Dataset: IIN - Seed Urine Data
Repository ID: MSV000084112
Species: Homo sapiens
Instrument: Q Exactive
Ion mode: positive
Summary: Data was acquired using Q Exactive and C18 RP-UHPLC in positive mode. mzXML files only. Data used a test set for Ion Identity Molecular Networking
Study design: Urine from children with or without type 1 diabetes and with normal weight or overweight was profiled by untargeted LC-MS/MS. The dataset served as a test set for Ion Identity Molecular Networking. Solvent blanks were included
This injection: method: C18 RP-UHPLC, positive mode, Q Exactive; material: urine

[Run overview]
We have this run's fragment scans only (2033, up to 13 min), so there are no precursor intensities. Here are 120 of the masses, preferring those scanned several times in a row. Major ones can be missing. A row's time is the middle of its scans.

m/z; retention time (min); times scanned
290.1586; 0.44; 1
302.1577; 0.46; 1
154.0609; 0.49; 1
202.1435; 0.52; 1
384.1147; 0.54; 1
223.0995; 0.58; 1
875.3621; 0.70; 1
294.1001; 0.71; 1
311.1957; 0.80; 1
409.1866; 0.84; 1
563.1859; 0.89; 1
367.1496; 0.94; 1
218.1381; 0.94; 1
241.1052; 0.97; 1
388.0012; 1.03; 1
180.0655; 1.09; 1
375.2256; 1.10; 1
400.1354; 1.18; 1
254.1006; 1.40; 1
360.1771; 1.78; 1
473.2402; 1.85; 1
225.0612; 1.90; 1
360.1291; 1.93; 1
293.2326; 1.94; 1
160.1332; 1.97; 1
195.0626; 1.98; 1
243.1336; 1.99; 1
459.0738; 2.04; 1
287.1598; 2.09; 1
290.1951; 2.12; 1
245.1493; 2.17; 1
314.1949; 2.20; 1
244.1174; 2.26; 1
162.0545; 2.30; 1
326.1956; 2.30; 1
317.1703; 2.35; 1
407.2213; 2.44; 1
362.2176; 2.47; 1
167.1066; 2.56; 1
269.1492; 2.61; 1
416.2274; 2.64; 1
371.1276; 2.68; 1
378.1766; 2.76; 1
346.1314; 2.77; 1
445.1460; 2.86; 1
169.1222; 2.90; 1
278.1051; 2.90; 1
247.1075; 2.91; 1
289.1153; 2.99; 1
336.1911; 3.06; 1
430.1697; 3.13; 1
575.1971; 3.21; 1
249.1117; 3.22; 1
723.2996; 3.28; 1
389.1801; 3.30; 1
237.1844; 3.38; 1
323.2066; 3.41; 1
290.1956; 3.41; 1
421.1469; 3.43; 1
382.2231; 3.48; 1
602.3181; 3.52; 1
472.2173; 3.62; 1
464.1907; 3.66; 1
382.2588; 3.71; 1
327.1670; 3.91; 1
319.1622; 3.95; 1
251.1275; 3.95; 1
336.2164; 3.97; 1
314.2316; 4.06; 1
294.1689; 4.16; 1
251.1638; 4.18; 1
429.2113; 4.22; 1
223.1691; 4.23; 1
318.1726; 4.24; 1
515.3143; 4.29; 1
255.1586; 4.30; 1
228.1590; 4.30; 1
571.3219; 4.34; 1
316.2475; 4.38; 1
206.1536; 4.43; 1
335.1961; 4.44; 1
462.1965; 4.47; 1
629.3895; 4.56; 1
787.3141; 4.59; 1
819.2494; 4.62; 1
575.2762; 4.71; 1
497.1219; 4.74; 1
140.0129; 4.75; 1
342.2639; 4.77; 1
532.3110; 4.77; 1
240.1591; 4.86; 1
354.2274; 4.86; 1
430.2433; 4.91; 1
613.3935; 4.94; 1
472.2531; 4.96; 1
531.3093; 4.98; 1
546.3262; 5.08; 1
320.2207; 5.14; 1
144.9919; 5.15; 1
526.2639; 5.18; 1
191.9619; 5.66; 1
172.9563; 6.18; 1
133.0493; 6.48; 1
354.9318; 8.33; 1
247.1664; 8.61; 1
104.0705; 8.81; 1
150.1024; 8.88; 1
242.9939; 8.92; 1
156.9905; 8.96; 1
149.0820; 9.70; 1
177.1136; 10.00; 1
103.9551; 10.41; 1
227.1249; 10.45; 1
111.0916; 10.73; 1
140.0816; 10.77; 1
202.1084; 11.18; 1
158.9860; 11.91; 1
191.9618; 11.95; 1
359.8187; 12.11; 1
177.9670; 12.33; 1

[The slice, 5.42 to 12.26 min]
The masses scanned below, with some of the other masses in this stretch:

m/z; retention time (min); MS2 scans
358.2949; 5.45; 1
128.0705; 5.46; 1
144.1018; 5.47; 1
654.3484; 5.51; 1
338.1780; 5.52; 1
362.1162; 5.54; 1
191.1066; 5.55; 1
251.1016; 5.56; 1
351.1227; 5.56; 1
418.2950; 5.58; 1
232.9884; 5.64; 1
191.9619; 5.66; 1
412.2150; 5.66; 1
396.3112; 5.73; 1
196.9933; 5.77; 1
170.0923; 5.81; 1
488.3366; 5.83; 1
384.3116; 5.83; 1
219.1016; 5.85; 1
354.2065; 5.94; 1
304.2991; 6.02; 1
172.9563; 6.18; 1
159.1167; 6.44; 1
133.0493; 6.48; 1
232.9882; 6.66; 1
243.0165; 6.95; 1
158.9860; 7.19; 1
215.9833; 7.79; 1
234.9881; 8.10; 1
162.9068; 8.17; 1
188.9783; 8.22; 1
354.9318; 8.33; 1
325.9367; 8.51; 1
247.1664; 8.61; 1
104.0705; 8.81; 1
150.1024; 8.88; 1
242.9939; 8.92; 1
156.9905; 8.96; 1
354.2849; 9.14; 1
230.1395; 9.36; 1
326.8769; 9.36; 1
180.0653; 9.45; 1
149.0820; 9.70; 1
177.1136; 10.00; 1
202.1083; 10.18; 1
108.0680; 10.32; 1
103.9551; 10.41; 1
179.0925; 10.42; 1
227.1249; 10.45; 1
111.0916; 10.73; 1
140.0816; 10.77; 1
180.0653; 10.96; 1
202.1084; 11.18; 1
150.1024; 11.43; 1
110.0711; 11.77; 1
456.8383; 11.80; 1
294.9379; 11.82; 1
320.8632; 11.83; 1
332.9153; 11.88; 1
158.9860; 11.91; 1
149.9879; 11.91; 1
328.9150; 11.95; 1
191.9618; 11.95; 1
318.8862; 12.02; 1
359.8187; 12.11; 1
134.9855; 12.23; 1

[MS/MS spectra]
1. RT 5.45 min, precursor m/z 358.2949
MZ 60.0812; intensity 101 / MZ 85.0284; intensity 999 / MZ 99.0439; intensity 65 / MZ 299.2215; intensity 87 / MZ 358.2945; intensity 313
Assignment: acylcarnitine; CAR 13:0; C20H39NO4; [M+H]+.
Assigned peaks:
  60.0812 C3H10N+
  85.0284 C4H5O2+
  99.0439 C5H7O2+
  299.2215 C17H31O4+ loss of C3H9N
  358.2945 precursor

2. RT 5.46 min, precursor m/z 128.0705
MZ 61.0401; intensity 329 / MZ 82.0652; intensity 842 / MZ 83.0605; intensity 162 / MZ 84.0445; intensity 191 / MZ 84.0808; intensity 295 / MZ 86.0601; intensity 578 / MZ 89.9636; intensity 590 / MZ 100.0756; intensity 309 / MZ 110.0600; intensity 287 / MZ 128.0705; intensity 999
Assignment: The ion is C6H10NO2+. Confidence 1.00.
Assigned peaks:
  82.0652 C5H8N+ loss of CH2O2
  84.0445 C4H6NO+ loss of C2H4O
  84.0808 C5H10N+ loss of CO2
  86.0601 C4H8NO+ loss of C2H2O
  100.0756 C5H10NO+ loss of CO
  110.0600 C6H8NO+ loss of H2O
  128.0705 precursor

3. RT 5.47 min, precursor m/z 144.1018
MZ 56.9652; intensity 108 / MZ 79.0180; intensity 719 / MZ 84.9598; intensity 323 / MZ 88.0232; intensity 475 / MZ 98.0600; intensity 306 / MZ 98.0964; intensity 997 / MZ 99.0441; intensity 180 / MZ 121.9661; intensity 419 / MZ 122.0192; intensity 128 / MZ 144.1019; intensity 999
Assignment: The ion is C7H14NO2+. Confidence 0.95.
Assigned peaks:
  79.0180 C5H3O+
  98.0600 C5H8NO+ loss of C2H6O
  98.0964 C6H12N+ loss of CH2O2
  99.0441 C5H7O2+ loss of C2H7N
  144.1019 precursor

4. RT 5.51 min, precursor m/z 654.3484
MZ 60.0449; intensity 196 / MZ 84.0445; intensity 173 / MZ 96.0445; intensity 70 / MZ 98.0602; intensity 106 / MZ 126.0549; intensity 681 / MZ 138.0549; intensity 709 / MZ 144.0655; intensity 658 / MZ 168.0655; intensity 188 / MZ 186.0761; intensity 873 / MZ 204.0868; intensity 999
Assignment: Candidate ion formulas, none certain: C33H52NO12+, score 0.55. Assuming C33H52NO12+: peaks explained: 204.0868 C8H14NO5+, 186.0761 C8H12NO4+, 168.0655 C8H10NO3+.

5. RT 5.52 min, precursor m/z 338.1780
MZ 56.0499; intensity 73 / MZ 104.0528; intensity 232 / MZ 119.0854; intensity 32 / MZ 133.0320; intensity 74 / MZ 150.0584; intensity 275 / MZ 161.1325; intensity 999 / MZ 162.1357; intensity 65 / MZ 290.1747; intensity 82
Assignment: [M+H]+ of C18H27NO3S, probably CSCCC(NC(=O)C(C)c1ccc(CC(C)C)cc1)C(=O)O. Confidence 0.80. Class: Carboxylic acids and derivatives.
Assigned peaks:
  56.0499 C3H6N+
  104.0528 C4H10NS+
  133.0320 C5H9O2S+ (*C(CCSC)C(=O)O)
  150.0584 C5H12NO2S+ (*NC(CCSC)C(=O)O)
  161.1325 C12H17+ (*C(C)c1ccc(CC(C)C)cc1)
  290.1747 C17H24NO3+ loss of CH4S
Chance of each structure for C18H27NO3S [M+H]+:
  CSCCC(NC(=O)C(C)c1ccc(CC(C)C)cc1)C(=O)O (0.80)
  other (0.20)

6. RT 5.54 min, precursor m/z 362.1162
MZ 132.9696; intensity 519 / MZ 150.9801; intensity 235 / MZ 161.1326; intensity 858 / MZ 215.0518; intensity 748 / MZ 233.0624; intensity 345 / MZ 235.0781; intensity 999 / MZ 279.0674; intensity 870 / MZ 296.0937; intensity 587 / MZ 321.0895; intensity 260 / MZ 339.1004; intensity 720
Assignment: Likely iron adduct ion: FeC18H26O4+. Confidence 0.57.

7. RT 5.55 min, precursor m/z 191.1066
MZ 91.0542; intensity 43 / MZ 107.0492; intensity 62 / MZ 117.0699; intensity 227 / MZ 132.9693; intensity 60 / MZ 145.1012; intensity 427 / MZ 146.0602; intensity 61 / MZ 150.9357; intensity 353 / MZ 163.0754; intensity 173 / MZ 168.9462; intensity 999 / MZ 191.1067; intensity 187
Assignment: The ion is C12H15O2+. Much of the strong signal is not assigned to this ion.

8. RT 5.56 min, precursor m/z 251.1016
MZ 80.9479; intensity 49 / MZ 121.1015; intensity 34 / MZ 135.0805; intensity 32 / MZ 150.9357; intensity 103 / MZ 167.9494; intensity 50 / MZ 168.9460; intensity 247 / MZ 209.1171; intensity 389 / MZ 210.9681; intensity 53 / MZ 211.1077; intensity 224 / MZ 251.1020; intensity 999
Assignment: Fragments with one fitting formula: 135.0805 C9H11O+, 121.1015 C9H13+.

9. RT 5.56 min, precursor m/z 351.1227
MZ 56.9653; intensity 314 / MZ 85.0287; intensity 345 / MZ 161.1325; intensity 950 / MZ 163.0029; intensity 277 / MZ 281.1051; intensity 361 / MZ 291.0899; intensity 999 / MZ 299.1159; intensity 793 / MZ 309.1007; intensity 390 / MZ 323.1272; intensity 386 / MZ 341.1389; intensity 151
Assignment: Mass differences fit CO to 323.1272. Fragments with one fitting formula: 85.0287 C4H5O2+.

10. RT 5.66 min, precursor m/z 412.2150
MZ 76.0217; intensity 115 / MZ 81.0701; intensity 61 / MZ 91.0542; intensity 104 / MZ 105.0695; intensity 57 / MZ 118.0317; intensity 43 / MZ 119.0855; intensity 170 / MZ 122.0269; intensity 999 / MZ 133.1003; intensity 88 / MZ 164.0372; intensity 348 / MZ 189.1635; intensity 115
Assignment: C21H34NO5S+; most likely C21H33NO5S as [M+H]+. No structure assigned. Confidence 0.92. Class: Carboxylic acids and derivatives.
Assigned peaks:
  76.0217 C2H6NS+
  81.0701 C6H9+
  91.0542 C7H7+
  105.0695 C8H9+
  118.0317 C4H8NOS+
  119.0855 C9H11+
  122.0269 C3H8NO2S+
  133.1003 C10H13+
  164.0372 C5H10NO3S+
  189.1635 C14H21+
Chance of each structure for C21H33NO5S [M+H]+:
  CCCCCCCC=CC=CC=CC(CC(=O)O)SCC(NC(C)=O)C(=O)O (in silico) (0.14)
  CCCCCC=CC=CC=CC(CCCC(=O)O)SCC(NC(C)=O)C(=O)O (in silico) (0.03)
  other (0.83)

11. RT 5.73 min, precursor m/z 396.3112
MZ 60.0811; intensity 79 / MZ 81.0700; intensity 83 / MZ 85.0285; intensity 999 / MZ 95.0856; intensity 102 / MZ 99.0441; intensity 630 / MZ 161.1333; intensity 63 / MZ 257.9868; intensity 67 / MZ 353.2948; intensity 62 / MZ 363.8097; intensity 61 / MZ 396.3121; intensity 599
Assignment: The ion is C23H42NO4+. Confidence 0.98. Class: Fatty Acyls.
Assigned peaks:
  60.0811 C3H10N+
  81.0700 C6H9+
  85.0285 C4H5O2+
  95.0856 C7H11+
  99.0441 C5H7O2+
  161.1333 C12H17+
  396.3121 precursor

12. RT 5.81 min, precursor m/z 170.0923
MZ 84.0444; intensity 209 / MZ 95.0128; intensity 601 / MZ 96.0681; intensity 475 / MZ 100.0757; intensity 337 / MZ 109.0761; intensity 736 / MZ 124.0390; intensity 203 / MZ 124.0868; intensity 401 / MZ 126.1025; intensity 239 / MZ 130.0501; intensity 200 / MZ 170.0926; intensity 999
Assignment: C7H12N3O2+; most likely C7H11N3O2 as [M+H]+. No structure assigned. Confidence 0.97. Class: Carboxylic acids and derivatives.
Assigned peaks:
  84.0444 C4H6NO+ loss of C3H6N2O
  95.0128 C5H3O2+ loss of C2H9N3
  100.0757 C5H10NO+ loss of C2H2N2O
  109.0761 C6H9N2+ loss of CH3NO2
  124.0390 C6H6NO2+ loss of CH6N2
  124.0868 C6H10N3+ loss of CH2O2
  126.1025 C6H12N3+ loss of CO2
  170.0926 precursor
Chance of each structure:
  3-methylhistidine, C[n+]1c[nH]cc1CC(N)C(=O)O as [M+H]+ (0.08)
  1-Methyl-L-histidine, Cn1cnc(CC(N)C(=O)O)c1 as [M+H]+ (0.08)
  other (0.84)

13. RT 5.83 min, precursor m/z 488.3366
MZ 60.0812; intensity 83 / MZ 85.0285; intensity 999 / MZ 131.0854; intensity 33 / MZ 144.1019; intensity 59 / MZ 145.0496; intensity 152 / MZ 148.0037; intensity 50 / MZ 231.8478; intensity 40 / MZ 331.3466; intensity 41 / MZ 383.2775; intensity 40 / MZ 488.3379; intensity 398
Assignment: The ion is C29H46NO5+. Confidence 0.97. Class: Fatty Acyls.
Assigned peaks:
  60.0812 C3H10N+
  85.0285 C4H5O2+
  144.1019 C7H14NO2+
  145.0496 C6H9O4+
  488.3379 precursor

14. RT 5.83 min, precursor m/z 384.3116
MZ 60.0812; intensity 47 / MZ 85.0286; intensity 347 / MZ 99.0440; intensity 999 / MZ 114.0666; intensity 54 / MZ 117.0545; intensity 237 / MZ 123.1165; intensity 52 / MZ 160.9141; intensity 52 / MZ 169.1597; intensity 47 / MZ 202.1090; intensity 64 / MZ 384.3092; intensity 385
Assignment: Tentatively the lipid CAR 15:1 (C22H42NO4, [M]+). Confidence 0.67.
Assigned peaks:
  60.0812 C3H10N+
  85.0286 C4H5O2+
  99.0440 C5H7O2+
  117.0545 C5H9O3+
  123.1165 C9H15+
  384.3092 precursor

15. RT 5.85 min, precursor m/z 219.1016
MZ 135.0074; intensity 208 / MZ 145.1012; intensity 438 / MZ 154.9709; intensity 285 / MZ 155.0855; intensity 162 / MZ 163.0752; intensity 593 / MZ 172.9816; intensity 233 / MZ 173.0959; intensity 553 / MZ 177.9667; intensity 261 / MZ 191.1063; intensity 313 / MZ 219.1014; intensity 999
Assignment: The ion is C13H15O3+. Confidence 0.93.
Assigned peaks:
  145.1012 C11H13+ loss of C2H2O3
  155.0855 C12H11+ loss of CH2O2 + H2O
  163.0752 C10H11O2+ loss of C3H4O
  173.0959 C12H13O+ loss of CH2O2
  191.1063 C12H15O2+ loss of CO
  219.1014 precursor

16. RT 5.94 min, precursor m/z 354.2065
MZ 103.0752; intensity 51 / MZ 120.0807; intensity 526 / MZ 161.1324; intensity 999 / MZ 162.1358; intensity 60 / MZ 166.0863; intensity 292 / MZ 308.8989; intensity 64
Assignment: Ion formula probably C22H28NO3+. Confidence 0.80. Class: Carboxylic acids and derivatives.
Assigned peaks:
  103.0752 C5H11O2+
  120.0807 C8H10N+
  161.1324 C12H17+
  166.0863 C9H12NO2+

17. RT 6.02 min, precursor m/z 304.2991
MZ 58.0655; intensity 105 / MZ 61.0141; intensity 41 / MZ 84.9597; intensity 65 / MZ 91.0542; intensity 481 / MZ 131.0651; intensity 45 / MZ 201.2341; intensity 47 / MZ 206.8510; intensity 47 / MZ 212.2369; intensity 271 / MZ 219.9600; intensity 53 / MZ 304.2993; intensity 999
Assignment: Benzododecinium, CCCCCCCCCCCC[N+](C)(C)Cc1ccccc1 or a close isomer (C21H38N, [M]+). Confidence 0.93.
Assigned peaks:
  58.0655 C3H8N+
  91.0542 C7H7+
  212.2369 C14H30N+ loss of C7H8
  304.2993 precursor

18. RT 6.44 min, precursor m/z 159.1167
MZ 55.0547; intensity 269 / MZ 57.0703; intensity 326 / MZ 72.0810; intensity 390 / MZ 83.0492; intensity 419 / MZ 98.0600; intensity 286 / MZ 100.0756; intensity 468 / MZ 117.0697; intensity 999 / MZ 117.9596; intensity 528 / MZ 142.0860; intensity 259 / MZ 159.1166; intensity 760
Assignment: Mass differences fit C3H6 to 117.0697. Fragments with one fitting formula: 117.0697 C9H9+, 57.0703 C4H9+, 55.0547 C4H7+.

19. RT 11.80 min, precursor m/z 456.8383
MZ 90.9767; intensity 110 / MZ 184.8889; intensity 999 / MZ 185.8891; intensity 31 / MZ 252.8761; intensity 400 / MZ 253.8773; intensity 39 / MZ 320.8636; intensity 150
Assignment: Likely inorganic or metal-containing ion. Confidence 0.80.

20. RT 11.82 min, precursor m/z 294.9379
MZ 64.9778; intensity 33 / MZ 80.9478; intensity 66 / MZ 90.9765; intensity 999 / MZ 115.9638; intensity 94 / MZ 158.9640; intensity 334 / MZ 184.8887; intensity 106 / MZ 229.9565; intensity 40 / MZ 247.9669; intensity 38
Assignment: Likely salt cluster ion. Confidence 0.80.

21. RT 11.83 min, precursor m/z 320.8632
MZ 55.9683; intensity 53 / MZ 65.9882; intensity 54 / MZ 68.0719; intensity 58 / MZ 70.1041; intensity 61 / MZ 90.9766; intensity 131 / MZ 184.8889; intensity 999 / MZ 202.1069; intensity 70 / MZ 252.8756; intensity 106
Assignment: Likely inorganic or metal-containing ion. Confidence 0.80.

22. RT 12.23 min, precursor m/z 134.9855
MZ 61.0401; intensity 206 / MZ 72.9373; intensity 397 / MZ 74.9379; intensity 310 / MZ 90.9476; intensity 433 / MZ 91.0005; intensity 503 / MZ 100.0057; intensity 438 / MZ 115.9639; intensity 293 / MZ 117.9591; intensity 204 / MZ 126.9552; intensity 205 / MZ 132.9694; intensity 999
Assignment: Ion formula probably C2H3N2O3S+. Much of the strong signal is not assigned to this ion.

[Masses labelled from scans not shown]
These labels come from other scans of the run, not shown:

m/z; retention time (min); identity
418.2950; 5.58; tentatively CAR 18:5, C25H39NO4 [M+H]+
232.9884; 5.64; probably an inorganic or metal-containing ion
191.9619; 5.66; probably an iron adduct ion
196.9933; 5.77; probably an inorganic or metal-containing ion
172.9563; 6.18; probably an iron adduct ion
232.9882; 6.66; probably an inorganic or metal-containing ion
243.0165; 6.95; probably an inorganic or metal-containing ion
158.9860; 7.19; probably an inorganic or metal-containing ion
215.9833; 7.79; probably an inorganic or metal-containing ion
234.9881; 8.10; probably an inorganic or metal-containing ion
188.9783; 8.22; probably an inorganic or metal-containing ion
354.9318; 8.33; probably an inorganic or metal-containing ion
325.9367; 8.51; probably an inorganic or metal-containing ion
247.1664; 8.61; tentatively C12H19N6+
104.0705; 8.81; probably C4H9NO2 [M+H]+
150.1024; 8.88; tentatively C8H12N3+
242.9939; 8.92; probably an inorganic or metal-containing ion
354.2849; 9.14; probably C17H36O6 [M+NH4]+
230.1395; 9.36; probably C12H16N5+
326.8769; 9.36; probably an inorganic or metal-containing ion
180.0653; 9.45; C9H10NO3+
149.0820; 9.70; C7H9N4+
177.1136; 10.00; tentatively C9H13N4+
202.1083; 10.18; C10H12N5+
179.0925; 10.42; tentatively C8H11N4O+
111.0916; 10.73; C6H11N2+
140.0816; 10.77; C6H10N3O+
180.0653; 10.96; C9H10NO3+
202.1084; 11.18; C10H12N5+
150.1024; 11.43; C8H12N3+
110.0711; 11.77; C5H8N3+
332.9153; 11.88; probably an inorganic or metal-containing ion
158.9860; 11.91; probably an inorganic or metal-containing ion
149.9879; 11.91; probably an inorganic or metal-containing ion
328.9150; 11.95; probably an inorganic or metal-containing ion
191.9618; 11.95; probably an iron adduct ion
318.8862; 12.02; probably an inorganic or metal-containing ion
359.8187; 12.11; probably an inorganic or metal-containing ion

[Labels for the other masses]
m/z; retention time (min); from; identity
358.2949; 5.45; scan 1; CAR 13:0, C20H39NO4 [M+H]+
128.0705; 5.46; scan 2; C6H10NO2+
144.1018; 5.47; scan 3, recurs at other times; C7H14NO2+ (perhaps background, or a peak's tail)
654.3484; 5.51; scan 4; unassigned
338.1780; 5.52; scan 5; likely CSCCC(NC(=O)C(C)c1ccc(CC(C)C)cc1)C(=O)O, C18H27NO3S [M+H]+
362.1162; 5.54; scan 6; probably an iron adduct ion
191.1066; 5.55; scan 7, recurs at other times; probably C12H15O2+ (the spectrum may be mixed) (perhaps background, or a peak's tail)
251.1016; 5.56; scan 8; unassigned
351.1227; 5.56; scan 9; unassigned
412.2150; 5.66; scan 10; probably C21H33NO5S [M+H]+
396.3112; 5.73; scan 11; C23H42NO4+
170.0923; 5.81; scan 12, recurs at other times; probably C7H11N3O2 [M+H]+ (perhaps background, or a peak's tail)
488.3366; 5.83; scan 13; C29H46NO5+
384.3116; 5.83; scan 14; tentatively CAR 15:1, C22H42NO4 [M]+
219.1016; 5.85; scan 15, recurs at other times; C13H15O3+ (perhaps background, or a peak's tail)
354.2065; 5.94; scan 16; tentatively C22H28NO3+
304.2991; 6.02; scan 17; Benzododecinium or an isomer, C21H38N [M]+, usually a lab contaminant
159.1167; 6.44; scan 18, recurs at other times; unassigned (perhaps background, or a peak's tail)
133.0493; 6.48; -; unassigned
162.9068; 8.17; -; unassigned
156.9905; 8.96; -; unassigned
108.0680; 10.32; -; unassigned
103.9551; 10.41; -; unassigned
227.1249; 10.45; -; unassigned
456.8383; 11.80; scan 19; probably an inorganic or metal-containing ion
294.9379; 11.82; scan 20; probably a salt cluster ion
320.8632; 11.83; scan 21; probably an inorganic or metal-containing ion
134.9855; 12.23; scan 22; tentatively C2H3N2O3S+ (the spectrum may be mixed)